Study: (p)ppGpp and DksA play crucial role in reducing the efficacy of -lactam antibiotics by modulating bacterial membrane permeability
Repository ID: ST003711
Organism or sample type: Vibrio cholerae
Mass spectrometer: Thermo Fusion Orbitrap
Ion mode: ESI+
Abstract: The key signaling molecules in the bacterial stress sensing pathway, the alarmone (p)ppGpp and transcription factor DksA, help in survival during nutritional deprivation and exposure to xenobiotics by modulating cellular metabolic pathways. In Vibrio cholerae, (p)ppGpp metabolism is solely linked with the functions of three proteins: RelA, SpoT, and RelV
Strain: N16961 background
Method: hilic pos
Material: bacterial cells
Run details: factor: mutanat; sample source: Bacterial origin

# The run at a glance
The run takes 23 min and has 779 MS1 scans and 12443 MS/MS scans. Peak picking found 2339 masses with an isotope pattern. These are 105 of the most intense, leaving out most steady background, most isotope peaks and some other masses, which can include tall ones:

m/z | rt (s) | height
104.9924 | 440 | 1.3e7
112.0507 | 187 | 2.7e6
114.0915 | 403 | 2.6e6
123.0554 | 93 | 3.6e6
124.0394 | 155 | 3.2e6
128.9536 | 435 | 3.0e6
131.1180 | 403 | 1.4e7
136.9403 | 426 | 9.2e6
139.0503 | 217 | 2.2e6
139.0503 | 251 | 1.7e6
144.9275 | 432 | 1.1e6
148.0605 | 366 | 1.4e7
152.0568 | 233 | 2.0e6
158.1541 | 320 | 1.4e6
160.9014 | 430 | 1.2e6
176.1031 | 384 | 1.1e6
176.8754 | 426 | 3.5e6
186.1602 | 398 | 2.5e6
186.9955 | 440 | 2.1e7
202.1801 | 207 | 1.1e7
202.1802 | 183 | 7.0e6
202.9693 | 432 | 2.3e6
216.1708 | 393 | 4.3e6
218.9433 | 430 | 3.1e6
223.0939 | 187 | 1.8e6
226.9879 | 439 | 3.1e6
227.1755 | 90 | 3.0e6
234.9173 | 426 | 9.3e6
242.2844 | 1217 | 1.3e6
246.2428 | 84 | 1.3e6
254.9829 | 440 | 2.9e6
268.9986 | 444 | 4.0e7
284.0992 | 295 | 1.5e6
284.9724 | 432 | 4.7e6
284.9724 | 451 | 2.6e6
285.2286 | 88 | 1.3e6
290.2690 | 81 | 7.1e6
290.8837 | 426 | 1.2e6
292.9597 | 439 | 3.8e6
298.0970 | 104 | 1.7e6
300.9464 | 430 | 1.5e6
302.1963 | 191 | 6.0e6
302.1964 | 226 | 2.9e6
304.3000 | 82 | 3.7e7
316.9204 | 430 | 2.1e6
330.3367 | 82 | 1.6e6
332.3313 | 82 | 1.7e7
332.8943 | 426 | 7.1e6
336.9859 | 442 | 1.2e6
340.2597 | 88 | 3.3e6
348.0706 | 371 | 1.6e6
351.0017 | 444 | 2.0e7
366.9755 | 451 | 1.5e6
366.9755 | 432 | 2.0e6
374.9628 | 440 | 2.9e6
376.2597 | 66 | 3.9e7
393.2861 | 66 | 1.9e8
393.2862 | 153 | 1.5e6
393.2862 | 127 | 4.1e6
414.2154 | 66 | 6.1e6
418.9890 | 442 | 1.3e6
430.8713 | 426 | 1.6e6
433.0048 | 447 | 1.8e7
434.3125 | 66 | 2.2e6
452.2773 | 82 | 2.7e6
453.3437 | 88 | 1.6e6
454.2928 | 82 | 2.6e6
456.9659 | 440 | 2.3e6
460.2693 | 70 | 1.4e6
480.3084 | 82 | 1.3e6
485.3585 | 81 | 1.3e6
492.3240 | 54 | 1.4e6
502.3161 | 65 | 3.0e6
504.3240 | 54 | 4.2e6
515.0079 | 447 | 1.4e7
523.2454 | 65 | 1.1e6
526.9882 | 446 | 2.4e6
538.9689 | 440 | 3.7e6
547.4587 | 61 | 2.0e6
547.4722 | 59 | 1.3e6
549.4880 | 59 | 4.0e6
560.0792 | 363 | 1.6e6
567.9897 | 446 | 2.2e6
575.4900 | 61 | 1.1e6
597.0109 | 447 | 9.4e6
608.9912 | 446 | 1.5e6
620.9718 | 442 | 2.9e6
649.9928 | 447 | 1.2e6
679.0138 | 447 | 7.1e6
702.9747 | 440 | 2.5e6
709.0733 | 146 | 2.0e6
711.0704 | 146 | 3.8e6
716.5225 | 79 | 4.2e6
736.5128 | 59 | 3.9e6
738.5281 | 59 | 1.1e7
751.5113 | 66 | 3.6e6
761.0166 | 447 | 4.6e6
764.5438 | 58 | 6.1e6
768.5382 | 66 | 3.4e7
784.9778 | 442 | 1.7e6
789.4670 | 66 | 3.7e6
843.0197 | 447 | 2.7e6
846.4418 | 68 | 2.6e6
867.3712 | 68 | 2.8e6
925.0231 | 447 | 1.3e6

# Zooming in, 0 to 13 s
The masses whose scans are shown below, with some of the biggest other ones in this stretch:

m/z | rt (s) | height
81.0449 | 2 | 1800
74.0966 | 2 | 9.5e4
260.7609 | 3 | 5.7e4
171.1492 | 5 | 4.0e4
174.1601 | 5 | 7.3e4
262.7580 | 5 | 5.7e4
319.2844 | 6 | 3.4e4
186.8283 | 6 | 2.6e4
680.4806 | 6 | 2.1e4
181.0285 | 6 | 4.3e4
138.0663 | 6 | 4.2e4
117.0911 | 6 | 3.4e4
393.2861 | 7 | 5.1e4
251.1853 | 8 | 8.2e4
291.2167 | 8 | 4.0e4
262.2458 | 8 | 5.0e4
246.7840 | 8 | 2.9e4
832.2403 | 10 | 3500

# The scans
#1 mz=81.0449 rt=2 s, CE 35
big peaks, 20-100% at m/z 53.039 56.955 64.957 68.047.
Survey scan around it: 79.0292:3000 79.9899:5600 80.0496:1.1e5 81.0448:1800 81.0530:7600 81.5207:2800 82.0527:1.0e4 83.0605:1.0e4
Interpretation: Ion C4H5N2+, likely [M+H]+ of C4H4N2; structure open. The spectrum may be mixed.

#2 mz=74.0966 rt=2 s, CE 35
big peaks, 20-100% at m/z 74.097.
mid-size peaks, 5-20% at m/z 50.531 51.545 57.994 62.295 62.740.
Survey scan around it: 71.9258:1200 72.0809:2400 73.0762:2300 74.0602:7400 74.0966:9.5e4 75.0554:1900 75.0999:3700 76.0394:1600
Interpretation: Ion formula probably C4H12N+. May be an in-source fragment.

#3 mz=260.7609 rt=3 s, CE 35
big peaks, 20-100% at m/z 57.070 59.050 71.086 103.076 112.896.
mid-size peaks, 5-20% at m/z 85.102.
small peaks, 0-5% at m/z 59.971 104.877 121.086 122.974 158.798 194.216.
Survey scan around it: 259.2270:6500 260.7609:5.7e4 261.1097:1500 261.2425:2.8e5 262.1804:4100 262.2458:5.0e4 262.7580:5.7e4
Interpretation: Unknown. The spectrum may be mixed.

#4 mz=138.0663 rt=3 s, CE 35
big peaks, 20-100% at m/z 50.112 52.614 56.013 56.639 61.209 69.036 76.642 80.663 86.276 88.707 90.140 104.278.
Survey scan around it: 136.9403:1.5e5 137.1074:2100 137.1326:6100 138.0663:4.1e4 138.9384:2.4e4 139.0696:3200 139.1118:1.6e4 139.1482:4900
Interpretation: The ion is C6H8N3O+. This scan alone may not settle the call. Much of the strong signal is not assigned to this ion.

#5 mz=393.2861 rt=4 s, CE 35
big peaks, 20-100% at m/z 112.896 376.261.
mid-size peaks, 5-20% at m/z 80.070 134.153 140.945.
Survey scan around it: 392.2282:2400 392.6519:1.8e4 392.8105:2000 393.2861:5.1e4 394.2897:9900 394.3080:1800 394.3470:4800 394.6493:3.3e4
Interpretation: Ion formula probably C21H37N4O3+. Confidence 0.61.
Fragment ions: 376.261 C21H34N3O3+ (loss of NH3)

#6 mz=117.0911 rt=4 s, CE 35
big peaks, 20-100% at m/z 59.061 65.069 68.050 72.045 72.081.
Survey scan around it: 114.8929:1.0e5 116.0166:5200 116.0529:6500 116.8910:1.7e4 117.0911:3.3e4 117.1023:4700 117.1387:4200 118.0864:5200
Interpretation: Ion C6H13O2+, likely [M+H]+ of C6H12O2; structure open. Much of the strong signal is not assigned to this ion.

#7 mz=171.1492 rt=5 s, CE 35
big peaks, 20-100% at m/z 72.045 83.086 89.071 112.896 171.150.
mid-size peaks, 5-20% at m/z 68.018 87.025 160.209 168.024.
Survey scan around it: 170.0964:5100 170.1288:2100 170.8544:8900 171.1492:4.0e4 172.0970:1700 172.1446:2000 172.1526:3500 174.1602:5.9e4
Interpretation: Tentatively 3-Cyclohexyl-1,1-dimethylurea, CN(C)C(=O)NC1CCCCC1 (C9H18N2O, [M+H]+). Confidence 0.58.
Chance of each structure for C9H18N2O [M+H]+: 58% 3-Cyclohexyl-1,1-dimethylurea, CN(C)C(=O)NC1CCCCC1 | 5% N,N,4,4,6-pentamethyl-5,6-dihydro-1,3-oxazin-2-amine, CC1CC(C)(C)N=C(N(C)C)O1 | 37% none of these
Fragment ions: 72.045 C3H6NO+ (loss of C6H13N) | 83.086 C6H11+ (loss of C3H8N2O) | 89.071 C3H9N2O+ (loss of C6H10) | 171.150 C9H19N2O+ precursor

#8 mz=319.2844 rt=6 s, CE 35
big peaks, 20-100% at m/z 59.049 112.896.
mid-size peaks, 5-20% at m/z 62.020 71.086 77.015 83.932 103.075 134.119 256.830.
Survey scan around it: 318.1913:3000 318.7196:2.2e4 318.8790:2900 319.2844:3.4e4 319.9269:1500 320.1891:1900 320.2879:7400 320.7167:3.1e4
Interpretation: No confident match or formula.

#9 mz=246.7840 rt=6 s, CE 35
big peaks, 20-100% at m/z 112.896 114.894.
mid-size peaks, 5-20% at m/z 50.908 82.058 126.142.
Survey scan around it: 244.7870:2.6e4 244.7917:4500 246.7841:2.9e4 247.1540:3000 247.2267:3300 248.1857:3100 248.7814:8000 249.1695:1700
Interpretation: Likely inorganic or metal-containing ion. This scan alone may not settle the call. Confidence 0.78.

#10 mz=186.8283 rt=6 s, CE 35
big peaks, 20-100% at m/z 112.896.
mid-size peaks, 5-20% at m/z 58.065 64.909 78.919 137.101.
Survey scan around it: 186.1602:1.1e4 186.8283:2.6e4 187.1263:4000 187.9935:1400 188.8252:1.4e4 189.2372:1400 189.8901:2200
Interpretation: Likely inorganic or metal-containing ion. Confidence 0.65.

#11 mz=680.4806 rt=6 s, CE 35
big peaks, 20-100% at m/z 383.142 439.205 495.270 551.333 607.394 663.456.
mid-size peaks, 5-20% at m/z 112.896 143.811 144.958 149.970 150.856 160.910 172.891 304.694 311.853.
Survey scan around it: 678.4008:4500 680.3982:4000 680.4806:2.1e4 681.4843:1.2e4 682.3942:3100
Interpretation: Ion C42H67NO4P+, likely [M+NH4]+ of C42H63O4P; structure open. Confidence 0.82.
Fragment ions: 383.142 C22H24O4P+ | 439.205 C26H32O4P+ | 495.270 C30H40O4P+ | 551.333 C34H48O4P+ | 607.394 C38H56O4P+ (loss of C4H11N) | 663.456 C42H64O4P+ (loss of NH3)

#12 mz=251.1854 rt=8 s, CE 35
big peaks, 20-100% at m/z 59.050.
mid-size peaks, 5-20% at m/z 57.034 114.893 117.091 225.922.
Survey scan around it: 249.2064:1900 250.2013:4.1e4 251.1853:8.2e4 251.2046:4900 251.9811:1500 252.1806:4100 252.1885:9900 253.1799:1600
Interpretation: Tentatively Tetrapropylene glycol, CC(O)COC(C)COC(C)COC(C)CO (C12H26O5, [M+H]+). Confidence 0.52.
Chance of each structure for C12H26O5 [M+H]+: 52% Tetrapropylene glycol, CC(O)COC(C)COC(C)COC(C)CO | 6% CC(O)COC(C)COCC(C)OCC(C)O | 5% 1-[2-[2-(2-hydroxypropoxy)propoxy]propoxy]propan-2-ol, CC(O)COCC(C)OCC(C)OCC(C)O | 5% CC(O)COCC(C)OC(C)COCC(C)O | 5% 3-[3-[3-(3-hydroxypropoxy)propoxy]propoxy]propan-1-ol, OCCCOCCCOCCCOCCCO | 27% none of these
Fragment ions: 57.034 C3H5O+ | 59.050 C3H7O+ | 117.091 C6H13O2+

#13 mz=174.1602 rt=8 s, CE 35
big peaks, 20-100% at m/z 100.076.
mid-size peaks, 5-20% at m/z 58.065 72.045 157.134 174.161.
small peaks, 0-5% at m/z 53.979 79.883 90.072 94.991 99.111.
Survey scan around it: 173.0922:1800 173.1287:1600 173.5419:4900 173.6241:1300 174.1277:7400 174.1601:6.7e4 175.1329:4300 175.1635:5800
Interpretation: [M+H]+ of C8H19N3O; a weak lead is N-[3-(3-aminopropylamino)propyl]acetamide, CC(=O)NCCCNCCCN or something close to it. Confidence 0.52. Class: Carboxylic acids and derivatives.
Chance of each structure for C8H19N3O [M+H]+: 38% N-[3-(3-aminopropylamino)propyl]acetamide, CC(=O)NCCCNCCCN | 62% none of these
Fragment ions: 58.065 C3H8N+ | 72.045 C3H6NO+ | 100.076 C5H10NO+ (loss of C3H10N2) | 157.134 C8H17N2O+ (loss of NH3) | 174.161 C8H20N3O+ precursor

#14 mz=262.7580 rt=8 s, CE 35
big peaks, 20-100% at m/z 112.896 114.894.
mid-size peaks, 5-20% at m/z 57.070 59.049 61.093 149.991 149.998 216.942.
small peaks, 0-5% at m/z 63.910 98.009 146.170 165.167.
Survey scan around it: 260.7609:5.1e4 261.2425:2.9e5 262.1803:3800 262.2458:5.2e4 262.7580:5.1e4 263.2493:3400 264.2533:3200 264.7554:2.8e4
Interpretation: No annotation. The spectrum may be mixed.

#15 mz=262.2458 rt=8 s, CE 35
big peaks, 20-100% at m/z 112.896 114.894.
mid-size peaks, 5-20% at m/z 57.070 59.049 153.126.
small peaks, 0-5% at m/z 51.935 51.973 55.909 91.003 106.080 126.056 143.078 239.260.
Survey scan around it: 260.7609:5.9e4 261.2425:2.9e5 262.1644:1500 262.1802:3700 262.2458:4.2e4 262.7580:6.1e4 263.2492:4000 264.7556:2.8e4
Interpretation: The ion is C15H33O3+. What was isolated is the M+1 isotope of that ion. The spectrum may be mixed.

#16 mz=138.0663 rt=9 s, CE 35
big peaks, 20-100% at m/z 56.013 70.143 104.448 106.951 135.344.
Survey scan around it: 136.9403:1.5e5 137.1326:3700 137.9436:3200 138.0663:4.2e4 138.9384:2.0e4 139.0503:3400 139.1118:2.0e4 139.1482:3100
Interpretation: The ion is C6H8N3O+. This scan alone may not settle the call. Much of the strong signal is not assigned to this ion.

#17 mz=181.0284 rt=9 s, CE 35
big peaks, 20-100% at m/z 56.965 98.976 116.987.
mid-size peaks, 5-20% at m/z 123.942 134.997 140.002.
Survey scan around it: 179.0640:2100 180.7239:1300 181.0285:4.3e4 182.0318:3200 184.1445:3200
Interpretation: Likely inorganic or metal-containing ion. Confidence 0.80.

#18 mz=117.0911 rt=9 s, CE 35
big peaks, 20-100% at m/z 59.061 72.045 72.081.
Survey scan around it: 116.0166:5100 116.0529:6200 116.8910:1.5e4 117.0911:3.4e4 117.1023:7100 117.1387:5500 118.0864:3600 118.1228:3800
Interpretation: Ion formula probably C6H13O2+. Much of the strong signal is not assigned to this ion.

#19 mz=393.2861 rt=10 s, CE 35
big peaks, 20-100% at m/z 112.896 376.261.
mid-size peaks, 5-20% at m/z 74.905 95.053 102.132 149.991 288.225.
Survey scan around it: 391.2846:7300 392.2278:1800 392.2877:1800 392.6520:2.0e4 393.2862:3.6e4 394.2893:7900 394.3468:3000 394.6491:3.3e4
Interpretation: Tentatively CC(C)(C)C(=O)Nc1cc(NC(=O)C(C)(C)C)cc(NC(=O)C(C)(C)C)c1 (C21H33N3O3, [M+NH4]+). Confidence 0.56. Class: Benzene and substituted derivatives. This scan alone may not settle the call.
Chance of each structure for C21H33N3O3 [M+NH4]+: 56% CC(C)(C)C(=O)Nc1cc(NC(=O)C(C)(C)C)cc(NC(=O)C(C)(C)C)c1 | 44% none of these
Fragment ions: 376.261 C21H34N3O3+ (loss of NH3)

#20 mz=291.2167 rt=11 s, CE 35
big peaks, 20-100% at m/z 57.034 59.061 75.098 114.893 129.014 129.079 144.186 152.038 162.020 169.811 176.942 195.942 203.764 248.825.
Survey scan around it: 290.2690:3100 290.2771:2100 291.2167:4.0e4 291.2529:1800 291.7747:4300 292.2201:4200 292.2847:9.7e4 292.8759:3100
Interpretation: Ion formula probably C15H31O5+. This scan alone may not settle the call. Much of the strong signal is not assigned to this ion.

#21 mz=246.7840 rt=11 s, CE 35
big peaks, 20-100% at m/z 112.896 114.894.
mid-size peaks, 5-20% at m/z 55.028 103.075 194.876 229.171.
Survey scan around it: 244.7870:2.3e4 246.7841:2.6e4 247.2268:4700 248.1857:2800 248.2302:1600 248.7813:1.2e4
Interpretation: Likely inorganic or metal-containing ion. Confidence 0.65.

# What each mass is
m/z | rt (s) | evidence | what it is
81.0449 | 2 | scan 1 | probably C4H4N2 [M+H]+ (the spectrum may be mixed)
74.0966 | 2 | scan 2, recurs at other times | tentatively C4H12N+ (perhaps background, or a peak's tail)
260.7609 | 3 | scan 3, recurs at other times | no label (perhaps background, or a peak's tail)
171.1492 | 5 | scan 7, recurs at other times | tentatively 3-Cyclohexyl-1,1-dimethylurea, C9H18N2O [M+H]+ (perhaps background, or a peak's tail)
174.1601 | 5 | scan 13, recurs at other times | tentatively N-[3-(3-aminopropylamino)propyl]acetamide or an isomer, C8H19N3O [M+H]+ (perhaps background, or a peak's tail)
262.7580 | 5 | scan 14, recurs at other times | no label (perhaps background, or a peak's tail)
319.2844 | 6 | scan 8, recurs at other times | no label (perhaps background, or a peak's tail)
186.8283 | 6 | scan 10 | probably an inorganic or metal-containing ion
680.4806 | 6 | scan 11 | probably C42H63O4P [M+NH4]+
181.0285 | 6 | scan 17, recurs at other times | probably an inorganic or metal-containing ion (perhaps background, or a peak's tail)
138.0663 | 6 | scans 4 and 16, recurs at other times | probably C6H8N3O+ (the spectrum may be mixed) (perhaps background, or a peak's tail)
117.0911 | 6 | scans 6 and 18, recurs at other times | probably C6H12O2 [M+H]+ (the spectrum may be mixed) (perhaps background, or a peak's tail)
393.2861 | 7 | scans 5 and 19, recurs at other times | tentatively CC(C)(C)C(=O)Nc1cc(NC(=O)C(C)(C)C)cc(NC(=O)C(C)(C)C)c1, C21H33N3O3 [M+NH4]+, usually a lab contaminant (perhaps background, or a peak's tail)
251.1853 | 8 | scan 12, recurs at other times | tentatively Tetrapropylene glycol, C12H26O5 [M+H]+, usually a lab contaminant (perhaps background, or a peak's tail)
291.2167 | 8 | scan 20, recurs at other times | tentatively C15H31O5+ (the spectrum may be mixed) (perhaps background, or a peak's tail)
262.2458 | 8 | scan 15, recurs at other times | perhaps an isotope peak of C15H33O3+ (perhaps background, or a peak's tail)
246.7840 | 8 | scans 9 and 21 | probably an inorganic or metal-containing ion
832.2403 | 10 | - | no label